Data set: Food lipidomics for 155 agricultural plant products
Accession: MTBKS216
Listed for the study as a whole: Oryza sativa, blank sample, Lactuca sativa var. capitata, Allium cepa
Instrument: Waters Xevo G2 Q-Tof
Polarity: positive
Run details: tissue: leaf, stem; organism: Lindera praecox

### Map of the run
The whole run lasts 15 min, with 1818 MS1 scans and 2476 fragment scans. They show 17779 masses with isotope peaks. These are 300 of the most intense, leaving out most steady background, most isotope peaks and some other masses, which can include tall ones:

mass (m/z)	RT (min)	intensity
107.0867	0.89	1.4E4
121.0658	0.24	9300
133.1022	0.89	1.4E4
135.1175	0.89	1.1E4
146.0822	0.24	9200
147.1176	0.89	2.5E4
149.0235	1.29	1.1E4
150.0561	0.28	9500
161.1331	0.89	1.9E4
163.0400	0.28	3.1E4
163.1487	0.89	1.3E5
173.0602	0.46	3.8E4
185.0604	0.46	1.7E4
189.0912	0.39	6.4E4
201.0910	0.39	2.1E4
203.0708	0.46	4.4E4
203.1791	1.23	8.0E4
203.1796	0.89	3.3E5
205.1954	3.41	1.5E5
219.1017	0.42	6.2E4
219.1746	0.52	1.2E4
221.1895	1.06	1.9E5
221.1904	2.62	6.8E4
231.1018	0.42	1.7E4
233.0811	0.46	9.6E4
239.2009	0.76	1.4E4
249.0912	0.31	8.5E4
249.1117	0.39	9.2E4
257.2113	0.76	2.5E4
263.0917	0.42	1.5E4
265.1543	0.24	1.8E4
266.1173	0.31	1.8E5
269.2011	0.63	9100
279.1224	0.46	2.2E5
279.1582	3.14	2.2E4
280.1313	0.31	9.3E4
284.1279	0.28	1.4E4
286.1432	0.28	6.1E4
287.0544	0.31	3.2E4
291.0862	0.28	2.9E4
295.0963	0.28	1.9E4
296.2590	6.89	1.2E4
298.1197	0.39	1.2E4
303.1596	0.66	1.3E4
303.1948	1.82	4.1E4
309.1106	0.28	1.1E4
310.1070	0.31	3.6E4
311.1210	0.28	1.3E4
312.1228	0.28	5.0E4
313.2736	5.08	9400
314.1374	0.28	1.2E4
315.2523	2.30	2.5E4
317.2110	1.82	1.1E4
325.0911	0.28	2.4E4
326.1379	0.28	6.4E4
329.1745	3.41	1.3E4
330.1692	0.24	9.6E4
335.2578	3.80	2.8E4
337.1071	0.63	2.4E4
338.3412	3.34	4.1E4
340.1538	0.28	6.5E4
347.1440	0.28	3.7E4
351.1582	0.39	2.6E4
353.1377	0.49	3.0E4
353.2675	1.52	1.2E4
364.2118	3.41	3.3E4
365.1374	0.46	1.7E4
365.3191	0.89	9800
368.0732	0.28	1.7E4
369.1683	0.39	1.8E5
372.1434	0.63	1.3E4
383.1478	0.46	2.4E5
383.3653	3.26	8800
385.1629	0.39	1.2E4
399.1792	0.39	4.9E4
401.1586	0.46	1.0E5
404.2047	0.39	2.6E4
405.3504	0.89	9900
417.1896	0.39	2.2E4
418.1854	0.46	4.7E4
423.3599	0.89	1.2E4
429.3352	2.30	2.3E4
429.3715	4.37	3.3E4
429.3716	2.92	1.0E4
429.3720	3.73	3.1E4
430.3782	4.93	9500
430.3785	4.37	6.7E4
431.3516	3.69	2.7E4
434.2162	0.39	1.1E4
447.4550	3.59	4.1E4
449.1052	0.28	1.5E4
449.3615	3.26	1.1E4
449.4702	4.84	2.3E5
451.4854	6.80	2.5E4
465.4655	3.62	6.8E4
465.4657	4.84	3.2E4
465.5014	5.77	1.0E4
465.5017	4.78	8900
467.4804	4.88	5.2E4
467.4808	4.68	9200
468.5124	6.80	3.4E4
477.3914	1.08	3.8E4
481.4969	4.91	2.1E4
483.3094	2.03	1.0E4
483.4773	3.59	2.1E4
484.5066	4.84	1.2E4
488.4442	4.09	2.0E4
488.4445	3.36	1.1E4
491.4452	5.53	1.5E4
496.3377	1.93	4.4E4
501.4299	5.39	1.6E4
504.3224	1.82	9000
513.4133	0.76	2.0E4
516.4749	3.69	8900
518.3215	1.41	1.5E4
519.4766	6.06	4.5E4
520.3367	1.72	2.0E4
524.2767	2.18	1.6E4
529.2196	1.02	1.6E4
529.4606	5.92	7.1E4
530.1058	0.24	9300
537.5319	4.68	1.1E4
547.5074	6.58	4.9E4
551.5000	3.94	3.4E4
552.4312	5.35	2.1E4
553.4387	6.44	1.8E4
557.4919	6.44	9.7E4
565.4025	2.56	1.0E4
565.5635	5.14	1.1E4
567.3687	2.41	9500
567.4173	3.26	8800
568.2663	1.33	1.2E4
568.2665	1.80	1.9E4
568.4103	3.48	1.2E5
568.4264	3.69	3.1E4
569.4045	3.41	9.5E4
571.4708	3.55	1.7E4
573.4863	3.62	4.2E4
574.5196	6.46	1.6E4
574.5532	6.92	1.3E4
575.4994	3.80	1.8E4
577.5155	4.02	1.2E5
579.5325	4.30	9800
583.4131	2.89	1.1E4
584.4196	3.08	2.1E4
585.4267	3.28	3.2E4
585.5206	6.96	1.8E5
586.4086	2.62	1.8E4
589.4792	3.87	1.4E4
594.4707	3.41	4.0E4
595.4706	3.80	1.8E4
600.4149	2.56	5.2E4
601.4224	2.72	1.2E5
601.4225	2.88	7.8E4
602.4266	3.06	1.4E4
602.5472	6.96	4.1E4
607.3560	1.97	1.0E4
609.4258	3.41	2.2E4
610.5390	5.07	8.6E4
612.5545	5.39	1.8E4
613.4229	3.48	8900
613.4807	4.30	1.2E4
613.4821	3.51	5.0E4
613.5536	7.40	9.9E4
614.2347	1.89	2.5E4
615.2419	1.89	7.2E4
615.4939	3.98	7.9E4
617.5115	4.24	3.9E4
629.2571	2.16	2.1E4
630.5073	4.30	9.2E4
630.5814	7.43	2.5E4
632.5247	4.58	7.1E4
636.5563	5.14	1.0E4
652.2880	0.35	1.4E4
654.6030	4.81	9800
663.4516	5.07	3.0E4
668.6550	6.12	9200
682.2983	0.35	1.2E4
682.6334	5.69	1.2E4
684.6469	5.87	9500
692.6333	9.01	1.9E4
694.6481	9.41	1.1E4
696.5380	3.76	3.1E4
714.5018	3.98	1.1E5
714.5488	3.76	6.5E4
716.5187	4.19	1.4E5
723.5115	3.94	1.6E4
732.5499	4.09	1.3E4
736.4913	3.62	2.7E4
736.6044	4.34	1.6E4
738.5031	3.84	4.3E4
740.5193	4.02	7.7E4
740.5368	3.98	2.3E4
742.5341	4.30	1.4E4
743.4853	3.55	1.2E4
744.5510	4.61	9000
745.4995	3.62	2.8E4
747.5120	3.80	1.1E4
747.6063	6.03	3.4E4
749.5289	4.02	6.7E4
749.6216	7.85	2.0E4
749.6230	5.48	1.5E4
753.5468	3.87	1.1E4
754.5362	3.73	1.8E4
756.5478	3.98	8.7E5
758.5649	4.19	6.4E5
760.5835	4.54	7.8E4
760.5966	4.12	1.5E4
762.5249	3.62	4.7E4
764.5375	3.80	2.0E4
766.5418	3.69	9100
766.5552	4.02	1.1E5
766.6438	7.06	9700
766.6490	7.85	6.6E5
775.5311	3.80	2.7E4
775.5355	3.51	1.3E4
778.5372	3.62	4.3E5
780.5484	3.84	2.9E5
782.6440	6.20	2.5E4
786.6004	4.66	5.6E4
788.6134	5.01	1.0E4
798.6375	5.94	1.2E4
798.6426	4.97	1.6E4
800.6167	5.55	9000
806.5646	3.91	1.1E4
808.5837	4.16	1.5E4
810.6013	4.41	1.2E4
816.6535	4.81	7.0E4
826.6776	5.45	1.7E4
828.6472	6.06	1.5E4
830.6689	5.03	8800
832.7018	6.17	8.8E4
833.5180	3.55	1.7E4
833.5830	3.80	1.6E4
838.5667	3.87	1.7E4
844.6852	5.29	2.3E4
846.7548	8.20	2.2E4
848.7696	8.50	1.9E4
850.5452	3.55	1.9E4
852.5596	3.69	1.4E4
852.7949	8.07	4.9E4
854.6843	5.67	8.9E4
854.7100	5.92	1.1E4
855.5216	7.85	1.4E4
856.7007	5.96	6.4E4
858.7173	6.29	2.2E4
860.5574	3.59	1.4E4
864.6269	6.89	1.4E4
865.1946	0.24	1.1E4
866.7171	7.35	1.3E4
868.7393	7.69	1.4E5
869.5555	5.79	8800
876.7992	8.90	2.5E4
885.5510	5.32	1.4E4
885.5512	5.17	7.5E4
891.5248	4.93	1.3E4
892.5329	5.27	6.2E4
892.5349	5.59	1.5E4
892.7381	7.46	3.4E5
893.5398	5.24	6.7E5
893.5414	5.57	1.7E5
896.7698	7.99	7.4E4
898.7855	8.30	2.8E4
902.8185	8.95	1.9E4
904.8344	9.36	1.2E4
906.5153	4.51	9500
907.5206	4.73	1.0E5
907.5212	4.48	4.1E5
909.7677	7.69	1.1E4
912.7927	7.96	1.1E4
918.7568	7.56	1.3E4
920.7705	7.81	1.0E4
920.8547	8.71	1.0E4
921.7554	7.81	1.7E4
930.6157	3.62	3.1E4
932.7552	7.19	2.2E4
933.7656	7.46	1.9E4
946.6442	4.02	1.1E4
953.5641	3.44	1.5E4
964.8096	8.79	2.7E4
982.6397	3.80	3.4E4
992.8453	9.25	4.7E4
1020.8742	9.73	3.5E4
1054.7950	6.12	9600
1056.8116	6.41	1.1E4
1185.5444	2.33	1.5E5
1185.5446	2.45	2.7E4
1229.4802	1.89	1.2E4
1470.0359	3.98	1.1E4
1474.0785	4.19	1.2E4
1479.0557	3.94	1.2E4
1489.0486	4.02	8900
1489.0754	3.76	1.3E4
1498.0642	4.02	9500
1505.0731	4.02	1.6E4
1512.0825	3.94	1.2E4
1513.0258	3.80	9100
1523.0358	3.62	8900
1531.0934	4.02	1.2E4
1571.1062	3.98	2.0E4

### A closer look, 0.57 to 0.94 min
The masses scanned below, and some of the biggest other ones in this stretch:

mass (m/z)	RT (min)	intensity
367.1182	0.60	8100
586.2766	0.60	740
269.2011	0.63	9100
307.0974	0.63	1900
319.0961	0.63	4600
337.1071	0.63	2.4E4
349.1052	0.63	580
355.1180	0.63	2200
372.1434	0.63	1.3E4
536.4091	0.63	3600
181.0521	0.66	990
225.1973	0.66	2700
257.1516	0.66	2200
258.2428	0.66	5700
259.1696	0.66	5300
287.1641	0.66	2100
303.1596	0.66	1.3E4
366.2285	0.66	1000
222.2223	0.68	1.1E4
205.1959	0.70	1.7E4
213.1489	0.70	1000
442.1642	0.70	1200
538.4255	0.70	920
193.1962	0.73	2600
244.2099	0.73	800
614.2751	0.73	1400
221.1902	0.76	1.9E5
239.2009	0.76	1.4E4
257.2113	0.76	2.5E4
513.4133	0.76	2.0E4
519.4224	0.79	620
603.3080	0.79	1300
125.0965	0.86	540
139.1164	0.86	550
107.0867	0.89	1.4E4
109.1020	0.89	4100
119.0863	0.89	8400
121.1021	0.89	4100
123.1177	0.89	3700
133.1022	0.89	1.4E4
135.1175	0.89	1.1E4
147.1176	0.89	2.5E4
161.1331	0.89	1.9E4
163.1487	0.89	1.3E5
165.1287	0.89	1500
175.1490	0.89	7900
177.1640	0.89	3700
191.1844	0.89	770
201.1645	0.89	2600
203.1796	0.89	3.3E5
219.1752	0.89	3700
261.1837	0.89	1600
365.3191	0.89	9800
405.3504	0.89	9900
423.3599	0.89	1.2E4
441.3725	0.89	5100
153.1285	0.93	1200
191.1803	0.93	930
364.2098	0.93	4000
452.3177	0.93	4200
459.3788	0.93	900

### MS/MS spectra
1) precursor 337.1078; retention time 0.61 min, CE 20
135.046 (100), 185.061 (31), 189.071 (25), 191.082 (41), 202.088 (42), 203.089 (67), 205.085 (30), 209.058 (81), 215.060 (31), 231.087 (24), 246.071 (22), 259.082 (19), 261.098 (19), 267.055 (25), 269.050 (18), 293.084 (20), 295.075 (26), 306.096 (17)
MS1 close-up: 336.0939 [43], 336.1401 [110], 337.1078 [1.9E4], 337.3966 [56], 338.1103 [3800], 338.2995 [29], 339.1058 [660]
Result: Ion formula C20H17O5+; adduct and structure open. A better scan would help confirm this. Some main peaks are unassigned, so the spectrum may be mixed.

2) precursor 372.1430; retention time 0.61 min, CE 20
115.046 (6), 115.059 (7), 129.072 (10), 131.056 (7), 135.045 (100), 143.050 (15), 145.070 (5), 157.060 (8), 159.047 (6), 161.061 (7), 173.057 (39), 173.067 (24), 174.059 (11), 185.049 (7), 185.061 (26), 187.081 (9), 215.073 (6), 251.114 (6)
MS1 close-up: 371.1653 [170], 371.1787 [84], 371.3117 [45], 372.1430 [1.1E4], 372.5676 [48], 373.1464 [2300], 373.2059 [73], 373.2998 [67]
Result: Ion formula C20H22NO6+; adduct and structure open. A better scan would help confirm this.

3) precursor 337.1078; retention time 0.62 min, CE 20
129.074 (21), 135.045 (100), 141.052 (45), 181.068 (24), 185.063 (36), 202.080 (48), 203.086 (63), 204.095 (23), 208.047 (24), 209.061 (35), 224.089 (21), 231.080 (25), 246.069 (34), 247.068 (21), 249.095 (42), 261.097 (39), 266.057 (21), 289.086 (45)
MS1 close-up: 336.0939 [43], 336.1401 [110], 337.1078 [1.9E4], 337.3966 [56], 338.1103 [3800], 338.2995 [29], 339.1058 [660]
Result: Ion formula probably C20H17O5+. Some main peaks are unassigned, so the spectrum may be mixed.

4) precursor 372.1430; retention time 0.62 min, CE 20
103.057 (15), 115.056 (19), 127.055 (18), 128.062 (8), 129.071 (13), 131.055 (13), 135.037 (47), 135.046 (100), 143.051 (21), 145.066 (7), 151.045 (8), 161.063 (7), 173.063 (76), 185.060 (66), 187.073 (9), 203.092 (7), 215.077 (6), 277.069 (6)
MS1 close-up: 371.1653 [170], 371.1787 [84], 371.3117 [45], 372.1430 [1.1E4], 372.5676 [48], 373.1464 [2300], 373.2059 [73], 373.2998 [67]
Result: Ion formula C20H22NO6+; adduct and structure open. Some main peaks are unassigned, so the spectrum may be mixed.

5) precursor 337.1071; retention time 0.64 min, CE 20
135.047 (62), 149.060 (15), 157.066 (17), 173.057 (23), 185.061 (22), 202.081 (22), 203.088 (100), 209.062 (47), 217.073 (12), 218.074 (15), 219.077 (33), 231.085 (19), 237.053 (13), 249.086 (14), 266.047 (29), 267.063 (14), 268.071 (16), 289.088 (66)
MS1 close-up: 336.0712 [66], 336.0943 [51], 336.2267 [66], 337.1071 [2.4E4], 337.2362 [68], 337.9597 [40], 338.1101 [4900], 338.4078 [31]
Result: Ion formula C20H17O5+; adduct and structure open. Some main peaks are unassigned, so the spectrum may be mixed.

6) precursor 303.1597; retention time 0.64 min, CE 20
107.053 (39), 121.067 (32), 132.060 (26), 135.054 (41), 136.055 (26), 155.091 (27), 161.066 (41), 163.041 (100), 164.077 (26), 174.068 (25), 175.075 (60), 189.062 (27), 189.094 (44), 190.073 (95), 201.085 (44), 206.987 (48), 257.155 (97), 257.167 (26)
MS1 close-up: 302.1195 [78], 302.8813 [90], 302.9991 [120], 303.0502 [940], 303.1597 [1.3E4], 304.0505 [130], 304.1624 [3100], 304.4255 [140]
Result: Losses from the precursor: CH2O2 to 257.155.

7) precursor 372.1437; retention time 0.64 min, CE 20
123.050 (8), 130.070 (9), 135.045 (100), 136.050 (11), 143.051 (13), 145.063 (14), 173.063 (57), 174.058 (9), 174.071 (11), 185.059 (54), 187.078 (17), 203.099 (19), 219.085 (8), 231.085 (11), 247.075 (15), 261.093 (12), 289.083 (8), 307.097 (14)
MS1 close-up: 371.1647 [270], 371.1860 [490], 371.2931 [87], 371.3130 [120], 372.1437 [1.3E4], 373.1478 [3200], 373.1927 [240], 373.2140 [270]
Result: [M+NH4]+ of C20H18O6; a weak lead is Sesamin, c1cc2c(cc1C1OCC3C(c4ccc5c(c4)OCO5)OCC13)OCO2 or something close to it. A better scan would help confirm this.
Candidates for C20H18O6 [M+NH4]+, with the chance of each:
Sesamin, c1cc2c(cc1C1OCC3C(c4ccc5c(c4)OCO5)OCC13)OCO2 (0.24)
c1cc2c(c(C3OCC4C(c5ccc6c(c5)OCO6)OCC34)c1)OCO2 (0.07)
not listed (0.69)
Peaks:
307.097: C19H15O4+
247.075: C17H11O2+
231.085: C10H15O6+
219.085: C9H15O6+
185.059: C12H9O2+
135.045: C8H7O2+

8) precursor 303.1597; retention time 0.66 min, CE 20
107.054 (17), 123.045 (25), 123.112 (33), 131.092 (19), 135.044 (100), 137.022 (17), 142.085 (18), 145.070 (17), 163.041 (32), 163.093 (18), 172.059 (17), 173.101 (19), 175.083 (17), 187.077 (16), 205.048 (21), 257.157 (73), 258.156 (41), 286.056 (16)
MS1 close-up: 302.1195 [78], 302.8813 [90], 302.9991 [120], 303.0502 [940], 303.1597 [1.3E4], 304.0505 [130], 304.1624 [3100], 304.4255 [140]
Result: Ion formula probably C18H23O4+. Some main peaks are unassigned, so the spectrum may be mixed.

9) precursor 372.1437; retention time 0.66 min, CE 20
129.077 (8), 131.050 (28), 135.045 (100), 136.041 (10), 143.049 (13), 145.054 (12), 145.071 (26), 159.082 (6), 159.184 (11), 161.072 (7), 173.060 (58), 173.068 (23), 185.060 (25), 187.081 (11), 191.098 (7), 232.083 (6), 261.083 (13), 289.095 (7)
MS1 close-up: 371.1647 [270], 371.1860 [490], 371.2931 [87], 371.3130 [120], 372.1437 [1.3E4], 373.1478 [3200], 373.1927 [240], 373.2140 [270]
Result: Ion formula C20H22NO6+; adduct and structure open.

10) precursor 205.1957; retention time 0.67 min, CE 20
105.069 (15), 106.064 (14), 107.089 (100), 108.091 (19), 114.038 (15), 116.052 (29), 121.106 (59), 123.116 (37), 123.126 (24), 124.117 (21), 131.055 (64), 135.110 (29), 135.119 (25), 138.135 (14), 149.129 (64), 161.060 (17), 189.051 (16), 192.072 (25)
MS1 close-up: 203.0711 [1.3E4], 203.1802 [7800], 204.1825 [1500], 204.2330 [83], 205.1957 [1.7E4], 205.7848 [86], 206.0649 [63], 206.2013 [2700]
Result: Ion formula probably C15H25+. Some main peaks are unassigned, so the spectrum may be mixed.

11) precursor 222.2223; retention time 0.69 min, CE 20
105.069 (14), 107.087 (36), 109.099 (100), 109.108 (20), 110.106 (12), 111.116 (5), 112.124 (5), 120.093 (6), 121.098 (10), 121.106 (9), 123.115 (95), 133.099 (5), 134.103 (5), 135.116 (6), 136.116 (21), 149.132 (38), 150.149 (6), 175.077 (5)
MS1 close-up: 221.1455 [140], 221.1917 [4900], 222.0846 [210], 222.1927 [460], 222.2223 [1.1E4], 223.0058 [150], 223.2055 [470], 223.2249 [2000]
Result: Ion formula probably C15H28N+. Some main peaks are unassigned, so the spectrum may be mixed.

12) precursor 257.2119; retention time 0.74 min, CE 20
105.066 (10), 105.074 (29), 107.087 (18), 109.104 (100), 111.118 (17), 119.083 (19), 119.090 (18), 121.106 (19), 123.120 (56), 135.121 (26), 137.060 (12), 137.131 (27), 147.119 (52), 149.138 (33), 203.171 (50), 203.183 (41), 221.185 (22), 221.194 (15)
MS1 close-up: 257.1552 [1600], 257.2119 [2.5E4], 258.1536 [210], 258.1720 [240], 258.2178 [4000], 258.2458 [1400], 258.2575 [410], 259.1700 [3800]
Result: Ion formula probably C15H29O3+. This ion alone may not settle the call. Some main peaks are unassigned, so the spectrum may be mixed.

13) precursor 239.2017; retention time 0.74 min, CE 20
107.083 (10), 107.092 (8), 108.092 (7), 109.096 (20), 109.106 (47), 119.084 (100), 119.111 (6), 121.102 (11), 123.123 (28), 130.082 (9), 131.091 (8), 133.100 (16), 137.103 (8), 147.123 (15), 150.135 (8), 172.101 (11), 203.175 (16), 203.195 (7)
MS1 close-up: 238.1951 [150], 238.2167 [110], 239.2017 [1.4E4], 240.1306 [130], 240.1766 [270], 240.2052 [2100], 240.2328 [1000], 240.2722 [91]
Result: Ion formula C15H27O2+; adduct and structure open. A better scan would help confirm this. Some main peaks are unassigned, so the spectrum may be mixed.

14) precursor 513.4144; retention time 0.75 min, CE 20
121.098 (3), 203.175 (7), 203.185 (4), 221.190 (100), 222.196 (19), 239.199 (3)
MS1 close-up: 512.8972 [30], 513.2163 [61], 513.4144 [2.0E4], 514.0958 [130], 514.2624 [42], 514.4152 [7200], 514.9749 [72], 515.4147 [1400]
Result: Ion formula probably C30H57O6+.
Peaks:
221.190: C15H25O+

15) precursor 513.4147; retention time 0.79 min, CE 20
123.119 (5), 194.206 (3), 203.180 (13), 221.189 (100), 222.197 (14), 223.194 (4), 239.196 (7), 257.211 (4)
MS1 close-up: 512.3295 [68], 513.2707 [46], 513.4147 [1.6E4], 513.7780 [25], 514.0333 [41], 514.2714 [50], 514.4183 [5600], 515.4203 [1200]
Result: Ion formula probably C30H57O6+.
Peaks:
257.211: C15H29O3+
221.189: C15H25O+
203.180: C15H23+

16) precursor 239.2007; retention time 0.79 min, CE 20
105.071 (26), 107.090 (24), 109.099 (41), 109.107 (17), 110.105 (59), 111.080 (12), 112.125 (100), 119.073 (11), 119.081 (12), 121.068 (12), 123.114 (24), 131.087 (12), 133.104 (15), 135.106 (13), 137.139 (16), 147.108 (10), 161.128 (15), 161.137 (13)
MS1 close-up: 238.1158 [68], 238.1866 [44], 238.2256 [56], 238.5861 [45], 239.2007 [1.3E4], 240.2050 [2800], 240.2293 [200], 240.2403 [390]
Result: Ion formula probably C15H27O2+. Some main peaks are unassigned, so the spectrum may be mixed.

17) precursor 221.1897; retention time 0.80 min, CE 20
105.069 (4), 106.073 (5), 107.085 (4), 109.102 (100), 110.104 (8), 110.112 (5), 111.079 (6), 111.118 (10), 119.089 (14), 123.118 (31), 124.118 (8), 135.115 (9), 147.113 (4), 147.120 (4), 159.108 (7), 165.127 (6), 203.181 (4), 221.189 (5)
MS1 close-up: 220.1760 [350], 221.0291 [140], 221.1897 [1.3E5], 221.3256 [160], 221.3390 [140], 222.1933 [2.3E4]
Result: Ion formula C15H25O+; adduct and structure open. A better scan would help confirm this.
Peaks:
221.189: precursor
165.127: C11H17O+ (C4H8 lost)
111.118: C8H15+
109.102: C8H13+
107.085: C8H11+

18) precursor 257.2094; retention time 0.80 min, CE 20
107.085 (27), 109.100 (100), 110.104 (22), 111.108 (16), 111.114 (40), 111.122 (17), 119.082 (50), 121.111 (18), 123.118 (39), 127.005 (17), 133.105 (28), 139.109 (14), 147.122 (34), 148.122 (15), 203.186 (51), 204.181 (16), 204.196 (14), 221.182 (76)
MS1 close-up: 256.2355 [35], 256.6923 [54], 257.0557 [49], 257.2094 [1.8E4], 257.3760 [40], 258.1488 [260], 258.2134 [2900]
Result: Ion formula probably C15H29O3+. This ion alone may not settle the call. Some main peaks are unassigned, so the spectrum may be mixed.

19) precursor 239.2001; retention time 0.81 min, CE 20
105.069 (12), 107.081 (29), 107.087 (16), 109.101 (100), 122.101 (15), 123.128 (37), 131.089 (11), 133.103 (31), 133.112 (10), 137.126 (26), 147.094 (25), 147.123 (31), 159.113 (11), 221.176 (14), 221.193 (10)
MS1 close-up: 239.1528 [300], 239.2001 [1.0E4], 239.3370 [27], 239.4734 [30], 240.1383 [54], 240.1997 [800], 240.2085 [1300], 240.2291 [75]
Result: Ion formula probably C15H27O2+. Some main peaks are unassigned, so the spectrum may be mixed.

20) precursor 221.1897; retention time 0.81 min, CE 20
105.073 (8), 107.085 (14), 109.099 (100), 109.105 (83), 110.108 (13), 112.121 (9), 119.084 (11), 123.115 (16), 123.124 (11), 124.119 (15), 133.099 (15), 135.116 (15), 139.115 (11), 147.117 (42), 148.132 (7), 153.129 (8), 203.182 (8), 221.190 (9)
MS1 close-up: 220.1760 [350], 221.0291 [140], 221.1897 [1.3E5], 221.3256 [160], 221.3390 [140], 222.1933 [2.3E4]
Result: Ion formula C15H25O+; adduct and structure open. A better scan would help confirm this. Some main peaks are unassigned, so the spectrum may be mixed.

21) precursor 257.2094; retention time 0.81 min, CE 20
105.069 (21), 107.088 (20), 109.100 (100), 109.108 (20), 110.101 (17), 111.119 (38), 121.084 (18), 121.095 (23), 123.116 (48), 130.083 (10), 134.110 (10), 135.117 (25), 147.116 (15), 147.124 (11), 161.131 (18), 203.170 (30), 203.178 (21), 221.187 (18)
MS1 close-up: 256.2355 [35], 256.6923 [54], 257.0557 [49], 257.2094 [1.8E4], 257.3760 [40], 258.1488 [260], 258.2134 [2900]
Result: Ion formula probably C15H29O3+. This ion alone may not settle the call.

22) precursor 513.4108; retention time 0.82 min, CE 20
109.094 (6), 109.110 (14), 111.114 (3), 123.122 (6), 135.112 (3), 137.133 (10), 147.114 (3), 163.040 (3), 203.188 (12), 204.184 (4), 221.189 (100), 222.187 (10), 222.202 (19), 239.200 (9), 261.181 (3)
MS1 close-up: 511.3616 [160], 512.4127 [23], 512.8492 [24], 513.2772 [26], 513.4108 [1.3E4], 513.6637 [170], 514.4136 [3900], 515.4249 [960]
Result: Ion formula probably C30H57O6+. A better scan would help confirm this.
Peaks:
239.200: C15H27O2+
221.189: C15H25O+
137.133: C10H17+

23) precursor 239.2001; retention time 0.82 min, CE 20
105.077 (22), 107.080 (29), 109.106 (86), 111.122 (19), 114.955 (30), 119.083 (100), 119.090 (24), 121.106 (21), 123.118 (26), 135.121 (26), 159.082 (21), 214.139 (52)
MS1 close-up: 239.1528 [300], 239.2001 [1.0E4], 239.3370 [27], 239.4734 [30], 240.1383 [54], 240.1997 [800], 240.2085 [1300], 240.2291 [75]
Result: Ion formula C15H27O2+; adduct and structure open. A better scan would help confirm this. Some main peaks are unassigned, so the spectrum may be mixed.

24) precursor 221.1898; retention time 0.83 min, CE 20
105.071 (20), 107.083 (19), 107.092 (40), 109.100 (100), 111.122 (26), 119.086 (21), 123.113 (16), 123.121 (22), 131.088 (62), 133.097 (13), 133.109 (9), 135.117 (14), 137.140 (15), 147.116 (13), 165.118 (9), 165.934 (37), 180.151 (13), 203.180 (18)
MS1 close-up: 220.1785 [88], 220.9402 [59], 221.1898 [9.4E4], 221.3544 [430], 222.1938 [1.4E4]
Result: Ion formula C15H25O+; adduct and structure open. Some main peaks are unassigned, so the spectrum may be mixed.

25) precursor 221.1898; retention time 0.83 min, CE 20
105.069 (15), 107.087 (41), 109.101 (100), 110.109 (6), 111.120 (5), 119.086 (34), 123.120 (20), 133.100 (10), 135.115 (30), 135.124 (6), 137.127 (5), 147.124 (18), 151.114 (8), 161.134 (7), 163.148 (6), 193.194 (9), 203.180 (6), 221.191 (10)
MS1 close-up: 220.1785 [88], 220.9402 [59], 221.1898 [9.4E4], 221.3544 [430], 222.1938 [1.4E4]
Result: Ion formula C15H25O+; adduct and structure open. A better scan would help confirm this.
Peaks:
221.191: precursor
203.180: C15H23+ (H2O lost)
163.148: C12H19+ (C3H6O lost)
119.086: C9H11+
109.101: C8H13+
105.069: C8H9+

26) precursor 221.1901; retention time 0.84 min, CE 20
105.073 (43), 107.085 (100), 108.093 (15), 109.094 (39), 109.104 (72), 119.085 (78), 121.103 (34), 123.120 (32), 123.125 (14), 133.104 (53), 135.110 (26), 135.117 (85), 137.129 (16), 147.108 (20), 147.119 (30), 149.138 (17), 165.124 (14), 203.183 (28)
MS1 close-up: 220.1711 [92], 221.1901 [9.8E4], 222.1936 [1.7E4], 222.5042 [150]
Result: Ion formula C15H25O+; adduct and structure open. A better scan would help confirm this. Some main peaks are unassigned, so the spectrum may be mixed.

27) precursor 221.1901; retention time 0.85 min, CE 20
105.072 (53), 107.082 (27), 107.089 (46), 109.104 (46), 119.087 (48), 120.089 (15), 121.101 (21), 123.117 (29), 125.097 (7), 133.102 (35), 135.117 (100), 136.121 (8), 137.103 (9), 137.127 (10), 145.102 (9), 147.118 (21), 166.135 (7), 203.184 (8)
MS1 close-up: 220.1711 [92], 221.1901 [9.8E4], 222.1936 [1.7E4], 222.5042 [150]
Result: Ion formula C15H25O+; adduct and structure open.

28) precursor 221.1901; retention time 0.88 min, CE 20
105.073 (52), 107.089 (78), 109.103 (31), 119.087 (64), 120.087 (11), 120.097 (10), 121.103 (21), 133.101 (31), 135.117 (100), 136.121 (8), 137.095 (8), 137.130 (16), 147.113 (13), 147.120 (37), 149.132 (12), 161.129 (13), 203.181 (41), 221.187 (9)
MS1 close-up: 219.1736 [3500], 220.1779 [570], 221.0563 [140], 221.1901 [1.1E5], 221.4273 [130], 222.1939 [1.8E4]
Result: Ion formula C15H25O+; adduct and structure open. Some main peaks are unassigned, so the spectrum may be mixed.

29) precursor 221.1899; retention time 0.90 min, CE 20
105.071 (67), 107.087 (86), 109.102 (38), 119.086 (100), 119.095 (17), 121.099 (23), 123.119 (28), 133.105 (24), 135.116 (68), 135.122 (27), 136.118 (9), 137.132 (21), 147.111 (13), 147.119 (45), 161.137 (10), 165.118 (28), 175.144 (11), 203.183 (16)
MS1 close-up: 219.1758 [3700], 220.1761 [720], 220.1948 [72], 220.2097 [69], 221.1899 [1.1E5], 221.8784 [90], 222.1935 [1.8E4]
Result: Ion formula C15H25O+; adduct and structure open. A better scan would help confirm this. Some main peaks are unassigned, so the spectrum may be mixed.

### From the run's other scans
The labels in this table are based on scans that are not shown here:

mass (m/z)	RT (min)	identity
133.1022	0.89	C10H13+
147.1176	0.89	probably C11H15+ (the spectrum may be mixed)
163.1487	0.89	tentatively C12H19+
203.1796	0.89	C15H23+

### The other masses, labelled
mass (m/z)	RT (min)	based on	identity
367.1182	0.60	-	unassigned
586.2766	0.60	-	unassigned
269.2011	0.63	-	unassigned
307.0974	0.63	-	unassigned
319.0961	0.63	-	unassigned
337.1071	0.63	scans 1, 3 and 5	probably C20H17O5+ (the spectrum may be mixed)
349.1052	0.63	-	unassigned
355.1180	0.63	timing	probably [M+H]+ of the molecule that gives 372.1434 (tentatively Sesamin or an isomer)
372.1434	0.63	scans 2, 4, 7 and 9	tentatively Sesamin or an isomer, C20H18O6 [M+NH4]+
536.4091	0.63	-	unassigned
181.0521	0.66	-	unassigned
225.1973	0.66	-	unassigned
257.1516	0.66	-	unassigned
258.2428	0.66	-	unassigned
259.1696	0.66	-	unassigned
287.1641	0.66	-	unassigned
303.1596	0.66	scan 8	tentatively C18H23O4+ (the spectrum may be mixed)
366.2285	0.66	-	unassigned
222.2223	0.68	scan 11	tentatively C15H28N+ (the spectrum may be mixed)
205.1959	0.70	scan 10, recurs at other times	tentatively C15H25+ (the spectrum may be mixed) (perhaps background, or a peak's tail)
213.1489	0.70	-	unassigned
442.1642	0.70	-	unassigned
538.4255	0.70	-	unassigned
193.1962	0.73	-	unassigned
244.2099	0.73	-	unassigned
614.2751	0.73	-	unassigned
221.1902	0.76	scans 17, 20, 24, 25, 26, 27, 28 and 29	probably C15H25O+
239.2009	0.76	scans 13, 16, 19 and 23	probably C15H27O2+ (the spectrum may be mixed)
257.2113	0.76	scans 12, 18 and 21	tentatively C15H29O3+ (the spectrum may be mixed)
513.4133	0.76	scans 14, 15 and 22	tentatively C30H57O6+
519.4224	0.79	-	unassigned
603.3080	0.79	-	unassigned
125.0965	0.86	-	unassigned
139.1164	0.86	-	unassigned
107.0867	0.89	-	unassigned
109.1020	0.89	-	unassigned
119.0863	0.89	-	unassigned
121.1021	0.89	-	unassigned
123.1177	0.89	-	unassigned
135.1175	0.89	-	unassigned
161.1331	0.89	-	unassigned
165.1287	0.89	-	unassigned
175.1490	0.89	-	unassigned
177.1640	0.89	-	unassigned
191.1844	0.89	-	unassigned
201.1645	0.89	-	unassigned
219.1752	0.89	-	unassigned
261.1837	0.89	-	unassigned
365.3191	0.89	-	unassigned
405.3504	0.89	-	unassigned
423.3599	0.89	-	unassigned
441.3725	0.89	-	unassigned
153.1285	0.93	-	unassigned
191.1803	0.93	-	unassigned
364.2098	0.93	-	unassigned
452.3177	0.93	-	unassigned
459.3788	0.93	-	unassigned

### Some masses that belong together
- At 0.63 min, 2 masses probably come from one molecule, tentatively Sesamin or an isomer (C20H18O6): 372.1434 [M+NH4]+ and 355.1180 [M+H]+.